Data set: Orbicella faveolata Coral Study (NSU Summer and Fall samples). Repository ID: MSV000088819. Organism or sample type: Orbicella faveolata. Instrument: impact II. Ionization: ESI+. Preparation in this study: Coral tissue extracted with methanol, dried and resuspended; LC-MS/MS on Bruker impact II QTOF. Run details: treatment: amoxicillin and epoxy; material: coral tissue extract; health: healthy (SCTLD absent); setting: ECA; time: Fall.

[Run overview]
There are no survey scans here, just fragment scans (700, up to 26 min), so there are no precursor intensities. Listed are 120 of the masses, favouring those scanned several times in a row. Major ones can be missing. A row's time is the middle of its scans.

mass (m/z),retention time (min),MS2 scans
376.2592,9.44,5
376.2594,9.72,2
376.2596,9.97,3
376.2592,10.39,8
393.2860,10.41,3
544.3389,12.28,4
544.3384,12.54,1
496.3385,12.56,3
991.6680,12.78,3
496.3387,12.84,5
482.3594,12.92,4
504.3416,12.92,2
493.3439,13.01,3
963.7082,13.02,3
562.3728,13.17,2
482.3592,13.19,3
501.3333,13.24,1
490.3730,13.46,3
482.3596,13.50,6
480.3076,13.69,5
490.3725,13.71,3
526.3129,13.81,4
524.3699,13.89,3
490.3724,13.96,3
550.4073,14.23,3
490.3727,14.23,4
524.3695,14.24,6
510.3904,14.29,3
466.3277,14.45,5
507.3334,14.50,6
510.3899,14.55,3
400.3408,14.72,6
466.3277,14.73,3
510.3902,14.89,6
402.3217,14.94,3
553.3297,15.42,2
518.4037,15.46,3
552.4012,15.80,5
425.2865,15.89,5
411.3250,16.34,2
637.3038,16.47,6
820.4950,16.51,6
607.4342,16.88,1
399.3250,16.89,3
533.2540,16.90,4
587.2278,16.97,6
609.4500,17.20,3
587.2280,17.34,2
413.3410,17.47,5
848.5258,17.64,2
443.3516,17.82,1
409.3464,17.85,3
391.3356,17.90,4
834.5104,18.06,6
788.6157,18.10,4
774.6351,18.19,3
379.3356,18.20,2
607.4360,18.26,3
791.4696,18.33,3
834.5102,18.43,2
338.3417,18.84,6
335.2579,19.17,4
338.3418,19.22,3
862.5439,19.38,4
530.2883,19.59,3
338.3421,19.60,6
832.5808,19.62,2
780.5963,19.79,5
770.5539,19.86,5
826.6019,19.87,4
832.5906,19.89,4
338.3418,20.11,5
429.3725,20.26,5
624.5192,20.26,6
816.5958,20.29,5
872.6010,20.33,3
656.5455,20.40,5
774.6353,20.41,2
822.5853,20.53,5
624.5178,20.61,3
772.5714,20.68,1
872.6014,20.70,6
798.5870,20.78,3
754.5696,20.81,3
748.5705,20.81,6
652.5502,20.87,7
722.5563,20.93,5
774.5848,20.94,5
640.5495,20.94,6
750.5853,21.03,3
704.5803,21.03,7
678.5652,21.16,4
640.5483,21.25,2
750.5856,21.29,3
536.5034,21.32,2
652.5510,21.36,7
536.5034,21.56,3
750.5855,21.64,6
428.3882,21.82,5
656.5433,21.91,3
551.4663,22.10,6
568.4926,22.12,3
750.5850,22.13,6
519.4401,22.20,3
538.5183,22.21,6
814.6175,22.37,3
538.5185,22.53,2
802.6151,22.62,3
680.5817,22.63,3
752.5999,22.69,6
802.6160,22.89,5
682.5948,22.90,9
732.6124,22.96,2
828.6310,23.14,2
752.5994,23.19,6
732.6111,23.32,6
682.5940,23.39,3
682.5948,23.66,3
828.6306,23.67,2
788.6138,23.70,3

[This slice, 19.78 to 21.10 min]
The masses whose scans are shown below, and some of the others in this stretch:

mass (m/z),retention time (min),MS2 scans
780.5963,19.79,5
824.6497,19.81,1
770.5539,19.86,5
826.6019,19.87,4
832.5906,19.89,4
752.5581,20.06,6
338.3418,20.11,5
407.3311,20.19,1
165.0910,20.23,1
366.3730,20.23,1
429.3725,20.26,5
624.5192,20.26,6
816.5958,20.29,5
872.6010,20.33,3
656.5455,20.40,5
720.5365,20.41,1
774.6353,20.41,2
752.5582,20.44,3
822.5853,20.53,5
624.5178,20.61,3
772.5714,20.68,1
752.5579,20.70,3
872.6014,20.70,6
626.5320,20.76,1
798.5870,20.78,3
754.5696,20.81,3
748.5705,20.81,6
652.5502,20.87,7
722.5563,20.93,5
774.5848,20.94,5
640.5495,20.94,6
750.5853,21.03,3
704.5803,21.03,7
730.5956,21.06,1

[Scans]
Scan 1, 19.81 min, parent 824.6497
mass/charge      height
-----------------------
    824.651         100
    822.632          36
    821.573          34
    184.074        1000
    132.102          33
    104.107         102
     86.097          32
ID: Level 3: PC O-40:4 | C48H90NO7P | [M+H]+. Only the total of carbons and double bonds is known.
Fragment ions: 104.107: C5H14NO+; 824.651: precursor

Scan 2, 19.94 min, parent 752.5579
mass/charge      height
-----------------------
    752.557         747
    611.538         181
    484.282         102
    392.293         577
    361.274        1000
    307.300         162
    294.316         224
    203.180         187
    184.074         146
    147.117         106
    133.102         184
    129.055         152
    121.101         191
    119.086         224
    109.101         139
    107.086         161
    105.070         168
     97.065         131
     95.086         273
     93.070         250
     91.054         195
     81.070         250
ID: The ion is C43H79NO7P+. (p = 1.00).
Fragment ions: 81.070: C6H9+; 91.054: C7H7+; 93.070: C7H9+; 95.086: C7H11+; 97.065: C6H9O+; 105.070: C8H9+; 107.086: C8H11+; 109.101: C8H13+; 119.086: C9H11+; 121.101: C9H13+; 129.055: C6H9O3+; 133.102: C10H13+; 147.117: C11H15+; 203.180: C15H23+; 294.316: C20H40N+; 307.300: C21H39O+; 361.274: C23H37O3+; 484.282: C25H43NO6P+; 611.538: C41H71O3+; 752.557: precursor

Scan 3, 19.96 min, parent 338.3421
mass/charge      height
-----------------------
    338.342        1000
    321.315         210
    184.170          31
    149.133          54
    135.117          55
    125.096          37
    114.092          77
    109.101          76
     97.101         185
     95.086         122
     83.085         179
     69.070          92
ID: Tentative: FA 22:1 amide (C22H43NO, [M+H]+). Belongs to fatty acid amide.
Fragment ions: 69.070: C5H9+; 83.085: C6H11+; 95.086: C7H11+; 97.101: C7H13+; 109.101: C8H13+; 114.092: C6H12NO+; 135.117: C10H15+; 149.133: C11H17+; 321.315: C22H41O+ (NH3 lost); 338.342: precursor

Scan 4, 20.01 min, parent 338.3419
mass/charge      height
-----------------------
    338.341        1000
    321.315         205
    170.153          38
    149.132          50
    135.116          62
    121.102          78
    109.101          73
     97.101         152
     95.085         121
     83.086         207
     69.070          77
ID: Tentative: FA 22:1 amide (C22H43NO, [M+H]+). Double-bond position and branching are not determined. Compound class: fatty acid amide.
Fragment ions: 69.070: C5H9+; 83.086: C6H11+; 95.085: C7H11+; 97.101: C7H13+; 109.101: C8H13+; 121.102: C9H13+; 135.116: C10H15+; 149.132: C11H17+; 321.315: C22H41O+ (NH3 lost); 338.341: precursor

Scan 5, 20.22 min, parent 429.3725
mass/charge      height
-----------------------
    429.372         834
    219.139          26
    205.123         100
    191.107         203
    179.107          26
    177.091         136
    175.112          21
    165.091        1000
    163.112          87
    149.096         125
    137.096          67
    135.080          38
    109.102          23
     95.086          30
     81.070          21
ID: The ion is C29H49O2+. (p = 0.99). Likely class: Prenol lipids.
Chance of each structure: 12% Cc1c(C)c2c(c(C)c1O)C=CC(C)(CCCC(C)CCCC(C)CCCC(C)C)O2 as [M+H]+; 9% Tocopherylquinone, CC1=C(C)C(=O)C(CCC(C)(O)CCCC(C)CCCC(C)CCCC(C)C)=C(C)C1=O as [M+H-H2O]+; 4% Cc1c(C)c2c(c(C)c1O)CCC(C)(CCCC(C)CCCC(C)CCCC(C)(C)O)O2 as [M+H-H2O]+; 3% 13-hydroxy-alpha-tocopherol, Cc1c(C)c2c(c(C)c1O)CCC(C)(CCCC(C)CCCC(C)CCCC(C)CO)O2 as [M+H-H2O]+; 72% other
Fragment ions: 137.096: C9H13O+; 149.096: C10H13O+; 163.112: C11H15O+; 165.091: C10H13O2+; 177.091: C11H13O2+; 191.107: C12H15O2+; 205.123: C13H17O2+; 429.372: precursor

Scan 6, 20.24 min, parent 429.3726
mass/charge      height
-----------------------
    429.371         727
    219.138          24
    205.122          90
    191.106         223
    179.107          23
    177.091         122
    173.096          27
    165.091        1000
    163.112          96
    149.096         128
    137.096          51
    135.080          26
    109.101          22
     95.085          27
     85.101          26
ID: The ion is C29H49O2+. (p = 0.99). Likely class: Prenol lipids.
Chance of each structure: 12% Cc1c(C)c2c(c(C)c1O)C=CC(C)(CCCC(C)CCCC(C)CCCC(C)C)O2 as [M+H]+; 9% Tocopherylquinone, CC1=C(C)C(=O)C(CCC(C)(O)CCCC(C)CCCC(C)CCCC(C)C)=C(C)C1=O as [M+H-H2O]+; 4% Cc1c(C)c2c(c(C)c1O)CCC(C)(CCCC(C)CCCC(C)CCCC(C)(C)O)O2 as [M+H-H2O]+; 3% 13-hydroxy-alpha-tocopherol, Cc1c(C)c2c(c(C)c1O)CCC(C)(CCCC(C)CCCC(C)CCCC(C)CO)O2 as [M+H-H2O]+; 72% other
Fragment ions: 137.096: C9H13O+; 149.096: C10H13O+; 163.112: C11H15O+; 165.091: C10H13O2+; 177.091: C11H13O2+; 191.106: C12H15O2+; 205.122: C13H17O2+; 429.371: precursor

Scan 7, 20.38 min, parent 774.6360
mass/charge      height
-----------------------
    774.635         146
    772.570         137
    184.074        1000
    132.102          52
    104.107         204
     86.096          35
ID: Lipid: PC O-36:1 (C44H88NO7P, [M+H]+). Only the total of carbons and double bonds is known.
Fragment ions: 104.107: C5H14NO+; 132.102: C6H14NO2+; 774.635: precursor

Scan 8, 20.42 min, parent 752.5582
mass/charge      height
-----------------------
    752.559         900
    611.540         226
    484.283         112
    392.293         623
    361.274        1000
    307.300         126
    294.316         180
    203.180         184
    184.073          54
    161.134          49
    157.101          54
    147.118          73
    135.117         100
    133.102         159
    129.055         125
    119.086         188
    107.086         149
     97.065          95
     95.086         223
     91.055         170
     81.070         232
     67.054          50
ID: The ion is C43H79NO7P+. (p = 0.99). Likely class: Glycerophospholipids.
Fragment ions: 67.054: C5H7+; 81.070: C6H9+; 91.055: C7H7+; 95.086: C7H11+; 97.065: C6H9O+; 107.086: C8H11+; 119.086: C9H11+; 129.055: C6H9O3+; 133.102: C10H13+; 135.117: C10H15+; 147.118: C11H15+; 157.101: C12H13+; 203.180: C15H23+; 294.316: C20H40N+; 307.300: C21H39O+; 361.274: C23H37O3+; 484.283: C25H43NO6P+; 611.540: C41H71O3+; 752.559: precursor

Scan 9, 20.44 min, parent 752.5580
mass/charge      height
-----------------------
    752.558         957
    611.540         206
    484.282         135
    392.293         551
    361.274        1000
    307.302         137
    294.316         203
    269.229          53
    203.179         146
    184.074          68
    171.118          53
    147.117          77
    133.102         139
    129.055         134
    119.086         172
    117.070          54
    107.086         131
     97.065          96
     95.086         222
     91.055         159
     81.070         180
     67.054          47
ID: The ion is C43H79NO7P+. (p = 1.00). Likely class: Glycerophospholipids.
Fragment ions: 67.054: C5H7+; 81.070: C6H9+; 91.055: C7H7+; 95.086: C7H11+; 97.065: C6H9O+; 107.086: C8H11+; 117.070: C9H9+; 119.086: C9H11+; 129.055: C6H9O3+; 133.102: C10H13+; 147.117: C11H15+; 203.179: C15H23+; 294.316: C20H40N+; 361.274: C23H37O3+; 484.282: C25H43NO6P+; 611.540: C41H71O3+; 752.558: precursor

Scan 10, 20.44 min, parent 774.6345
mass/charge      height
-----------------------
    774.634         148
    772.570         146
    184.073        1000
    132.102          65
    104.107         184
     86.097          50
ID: [M+H]+ of PC O-36:1, C44H88NO7P (rule-based lipid annotation).
Fragment ions: 86.097: C5H12N+; 104.107: C5H14NO+; 132.102: C6H14NO2+; 774.634: precursor

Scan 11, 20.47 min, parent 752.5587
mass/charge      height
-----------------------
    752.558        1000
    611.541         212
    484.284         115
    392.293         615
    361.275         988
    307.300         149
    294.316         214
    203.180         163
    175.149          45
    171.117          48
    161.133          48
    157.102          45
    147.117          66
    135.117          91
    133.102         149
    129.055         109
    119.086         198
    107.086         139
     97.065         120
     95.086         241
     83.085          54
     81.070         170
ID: [M+H]+ of PE O-38:5, C43H78NO7P. (p = 0.92).
Fragment ions: 81.070: C6H9+; 83.085: C6H11+; 95.086: C7H11+; 97.065: C6H9O+; 107.086: C8H11+; 119.086: C9H11+; 129.055: C6H9O3+; 133.102: C10H13+; 135.117: C10H15+; 147.117: C11H15+; 157.102: C12H13+; 161.133: C12H17+; 171.117: C13H15+; 307.300: C21H39O+; 484.284: C25H43NO6P+; 611.541: C41H71O3+; 752.558: precursor

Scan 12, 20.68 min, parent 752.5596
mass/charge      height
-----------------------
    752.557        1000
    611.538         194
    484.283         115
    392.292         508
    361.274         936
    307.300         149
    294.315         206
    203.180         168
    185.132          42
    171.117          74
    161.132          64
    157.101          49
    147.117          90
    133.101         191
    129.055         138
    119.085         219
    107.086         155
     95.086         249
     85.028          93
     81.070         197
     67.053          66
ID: C43H79NO7P+; most likely C43H78NO7P as [M+H]+. No structure assigned. (p = 0.95).
Fragment ions: 67.053: C5H7+; 81.070: C6H9+; 85.028: C4H5O2+; 95.086: C7H11+; 107.086: C8H11+; 119.085: C9H11+; 129.055: C6H9O3+; 133.101: C10H13+; 147.117: C11H15+; 157.101: C12H13+; 161.132: C12H17+; 171.117: C13H15+; 185.132: C14H17+; 203.180: C15H23+; 294.315: C20H40N+; 307.300: C21H39O+; 361.274: C23H37O3+; 392.292: C20H43NO4P+; 484.283: C25H43NO6P+; 611.538: C41H71O3+; 752.557: precursor

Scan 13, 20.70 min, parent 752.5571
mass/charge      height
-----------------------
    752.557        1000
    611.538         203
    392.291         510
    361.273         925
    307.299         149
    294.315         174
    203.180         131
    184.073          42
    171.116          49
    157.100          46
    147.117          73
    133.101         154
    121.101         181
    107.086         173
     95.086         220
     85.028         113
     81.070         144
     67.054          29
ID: [M+H]+ of PE O-38:5, C43H78NO7P. (p = 0.91).
Fragment ions: 81.070: C6H9+; 85.028: C4H5O2+; 95.086: C7H11+; 107.086: C8H11+; 121.101: C9H13+; 133.101: C10H13+; 147.117: C11H15+; 171.116: C13H15+; 203.180: C15H23+; 294.315: C20H40N+; 307.299: C21H39O+; 361.273: C23H37O3+; 392.291: C20H43NO4P+; 611.538: C41H71O3+; 752.557: precursor

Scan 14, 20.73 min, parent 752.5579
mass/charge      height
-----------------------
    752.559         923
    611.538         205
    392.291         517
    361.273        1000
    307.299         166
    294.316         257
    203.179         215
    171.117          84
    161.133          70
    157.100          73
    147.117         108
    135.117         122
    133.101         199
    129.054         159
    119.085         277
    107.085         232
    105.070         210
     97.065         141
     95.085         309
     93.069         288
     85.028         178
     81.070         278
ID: Level 3: C43H78NO7P | [M+H]+ | PE O-38:5 or isomer. Sum composition; the individual chains are not resolved. Compound class: ether phosphatidylethanolamine.
Fragment ions: 93.069: C7H9+; 95.085: C7H11+; 97.065: C6H9O+; 105.070: C8H9+; 107.085: C8H11+; 119.085: C9H11+; 129.054: C6H9O3+; 133.101: C10H13+; 135.117: C10H15+; 147.117: C11H15+; 157.100: C12H13+; 161.133: C12H17+; 171.117: C13H15+; 203.179: C15H23+; 294.316: C20H40N+; 307.299: C21H39O+; 361.273: C23H37O3+; 392.291: C20H43NO4P+; 752.559: precursor

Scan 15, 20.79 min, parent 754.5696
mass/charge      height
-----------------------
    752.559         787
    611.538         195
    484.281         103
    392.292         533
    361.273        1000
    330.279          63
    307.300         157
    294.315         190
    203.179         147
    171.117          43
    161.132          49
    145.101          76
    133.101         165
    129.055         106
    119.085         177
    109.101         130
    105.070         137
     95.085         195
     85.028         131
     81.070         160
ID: C43H81NO7P+ fits the precursor's mass; [M+H]+ of C43H80NO7P. Structure not assigned.
Fragment ions: 81.070: C6H9+; 85.028: C4H5O2+; 95.085: C7H11+; 105.070: C8H9+; 109.101: C8H13+; 119.085: C9H11+; 129.055: C6H9O3+; 133.101: C10H13+; 145.101: C11H13+; 161.132: C12H17+; 171.117: C13H15+; 203.179: C15H23+; 294.315: C20H40N+; 307.300: C21H39O+; 330.279: C22H36NO+; 361.273: C23H37O3+; 392.292: C20H43NO4P+; 484.281: C25H43NO6P+; 611.538: C41H71O3+

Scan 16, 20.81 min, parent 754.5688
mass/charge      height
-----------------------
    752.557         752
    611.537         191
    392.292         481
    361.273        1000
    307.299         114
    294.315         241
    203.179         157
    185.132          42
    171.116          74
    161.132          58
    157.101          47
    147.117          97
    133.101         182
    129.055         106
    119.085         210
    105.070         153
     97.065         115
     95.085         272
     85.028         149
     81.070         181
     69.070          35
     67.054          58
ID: C43H81NO7P+ fits the precursor's mass; [M+H]+ of C43H80NO7P. Structure not assigned.
Fragment ions: 67.054: C5H7+; 81.070: C6H9+; 85.028: C4H5O2+; 95.085: C7H11+; 97.065: C6H9O+; 105.070: C8H9+; 119.085: C9H11+; 129.055: C6H9O3+; 133.101: C10H13+; 147.117: C11H15+; 157.101: C12H13+; 161.132: C12H17+; 171.116: C13H15+; 185.132: C14H17+; 203.179: C15H23+; 294.315: C20H40N+; 307.299: C21H39O+; 361.273: C23H37O3+; 392.292: C20H43NO4P+; 611.537: C41H71O3+

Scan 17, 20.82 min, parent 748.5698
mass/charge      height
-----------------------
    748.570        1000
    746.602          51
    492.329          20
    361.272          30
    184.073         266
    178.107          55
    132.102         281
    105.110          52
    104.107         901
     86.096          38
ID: Tentative composition C44H78NO8+.
Fragment ions: 86.096: C5H12N+; 104.107: C5H14NO+; 132.102: C6H14NO2+; 178.107: C7H16NO4+; 748.570: precursor

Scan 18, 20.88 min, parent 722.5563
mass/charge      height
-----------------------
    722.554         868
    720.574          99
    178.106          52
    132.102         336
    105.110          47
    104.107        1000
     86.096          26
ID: C42H76NO8+; most likely C42H75NO8 as [M+H]+. No structure assigned. (p = 0.98). Likely class: Glycerolipids.
Fragment ions: 104.107: C5H14NO+; 132.102: C6H14NO2+; 178.106: C7H16NO4+; 722.554: precursor

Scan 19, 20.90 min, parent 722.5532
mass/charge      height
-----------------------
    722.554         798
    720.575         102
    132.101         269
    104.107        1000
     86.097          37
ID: C42H76NO8+; most likely C42H75NO8 as [M+H]+. No structure assigned. (p = 0.98). Likely class: Glycerolipids.
Fragment ions: 104.107: C5H14NO+; 132.101: C6H14NO2+; 722.554: precursor

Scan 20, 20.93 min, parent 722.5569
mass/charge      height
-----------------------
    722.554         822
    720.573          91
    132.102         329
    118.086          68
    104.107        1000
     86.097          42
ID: C42H76NO8+; most likely C42H75NO8 as [M+H]+. No structure assigned. (p = 0.98).
Fragment ions: 86.097: C5H12N+; 104.107: C5H14NO+; 118.086: C5H12NO2+; 132.102: C6H14NO2+; 722.554: precursor

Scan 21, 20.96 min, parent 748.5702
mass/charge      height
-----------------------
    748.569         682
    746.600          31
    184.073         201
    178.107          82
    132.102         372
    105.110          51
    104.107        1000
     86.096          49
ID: Tentative composition C44H78NO8+.
Fragment ions: 86.096: C5H12N+; 104.107: C5H14NO+; 132.102: C6H14NO2+; 178.107: C7H16NO4+; 748.569: precursor

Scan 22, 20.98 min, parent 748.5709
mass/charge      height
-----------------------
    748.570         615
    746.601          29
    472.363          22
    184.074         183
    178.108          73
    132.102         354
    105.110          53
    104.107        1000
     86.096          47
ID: Tentative composition C44H78NO8+.
Fragment ions: 86.096: C5H12N+; 104.107: C5H14NO+; 132.102: C6H14NO2+; 178.108: C7H16NO4+; 748.570: precursor

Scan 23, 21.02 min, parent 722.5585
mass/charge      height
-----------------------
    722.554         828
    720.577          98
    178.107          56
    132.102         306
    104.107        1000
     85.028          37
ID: C42H76NO8+; most likely C42H75NO8 as [M+H]+. No structure assigned. (p = 0.98). Likely class: Glycerolipids.
Fragment ions: 104.107: C5H14NO+; 132.102: C6H14NO2+; 178.107: C7H16NO4+; 722.554: precursor

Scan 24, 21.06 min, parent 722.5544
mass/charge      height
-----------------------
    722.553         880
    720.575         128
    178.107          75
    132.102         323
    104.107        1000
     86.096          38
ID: C42H76NO8+; most likely C42H75NO8 as [M+H]+. No structure assigned. (p = 0.98). Likely class: Glycerolipids.
Fragment ions: 104.107: C5H14NO+; 132.102: C6H14NO2+; 178.107: C7H16NO4+; 722.553: precursor

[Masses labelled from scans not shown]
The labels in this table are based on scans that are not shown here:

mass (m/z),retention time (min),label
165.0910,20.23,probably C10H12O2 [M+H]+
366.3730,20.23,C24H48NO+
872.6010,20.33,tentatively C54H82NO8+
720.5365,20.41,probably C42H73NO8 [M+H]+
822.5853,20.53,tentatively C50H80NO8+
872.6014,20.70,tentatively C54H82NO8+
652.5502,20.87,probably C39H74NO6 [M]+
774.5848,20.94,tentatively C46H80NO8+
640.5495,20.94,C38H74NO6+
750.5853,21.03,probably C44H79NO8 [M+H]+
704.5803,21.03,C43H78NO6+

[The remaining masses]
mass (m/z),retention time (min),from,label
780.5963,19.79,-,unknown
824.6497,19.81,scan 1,"PC O-40:4, C48H90NO7P [M+H]+"
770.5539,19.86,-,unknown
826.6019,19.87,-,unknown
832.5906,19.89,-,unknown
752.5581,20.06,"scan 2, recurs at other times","C43H79NO7P+ (perhaps background, or a peak's tail)"
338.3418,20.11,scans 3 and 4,"tentatively FA 22:1 amide or an isomer, C22H43NO [M+H]+, usually a lab contaminant"
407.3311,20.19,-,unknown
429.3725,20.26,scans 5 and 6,C29H49O2+
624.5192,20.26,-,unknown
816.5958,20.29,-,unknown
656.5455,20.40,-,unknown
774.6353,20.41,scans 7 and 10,"PC O-36:1, C44H88NO7P [M+H]+"
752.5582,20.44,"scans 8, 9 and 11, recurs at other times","PE O-38:5, C43H78NO7P [M+H]+ (perhaps background, or a peak's tail)"
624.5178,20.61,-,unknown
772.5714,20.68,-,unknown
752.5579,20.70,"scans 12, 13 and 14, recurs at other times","PE O-38:5, C43H78NO7P [M+H]+ (perhaps background, or a peak's tail)"
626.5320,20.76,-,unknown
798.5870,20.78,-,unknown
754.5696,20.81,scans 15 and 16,probably C43H80NO7P [M+H]+
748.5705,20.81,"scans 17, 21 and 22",tentatively C44H78NO8+
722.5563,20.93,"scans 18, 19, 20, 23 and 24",probably C42H75NO8 [M+H]+
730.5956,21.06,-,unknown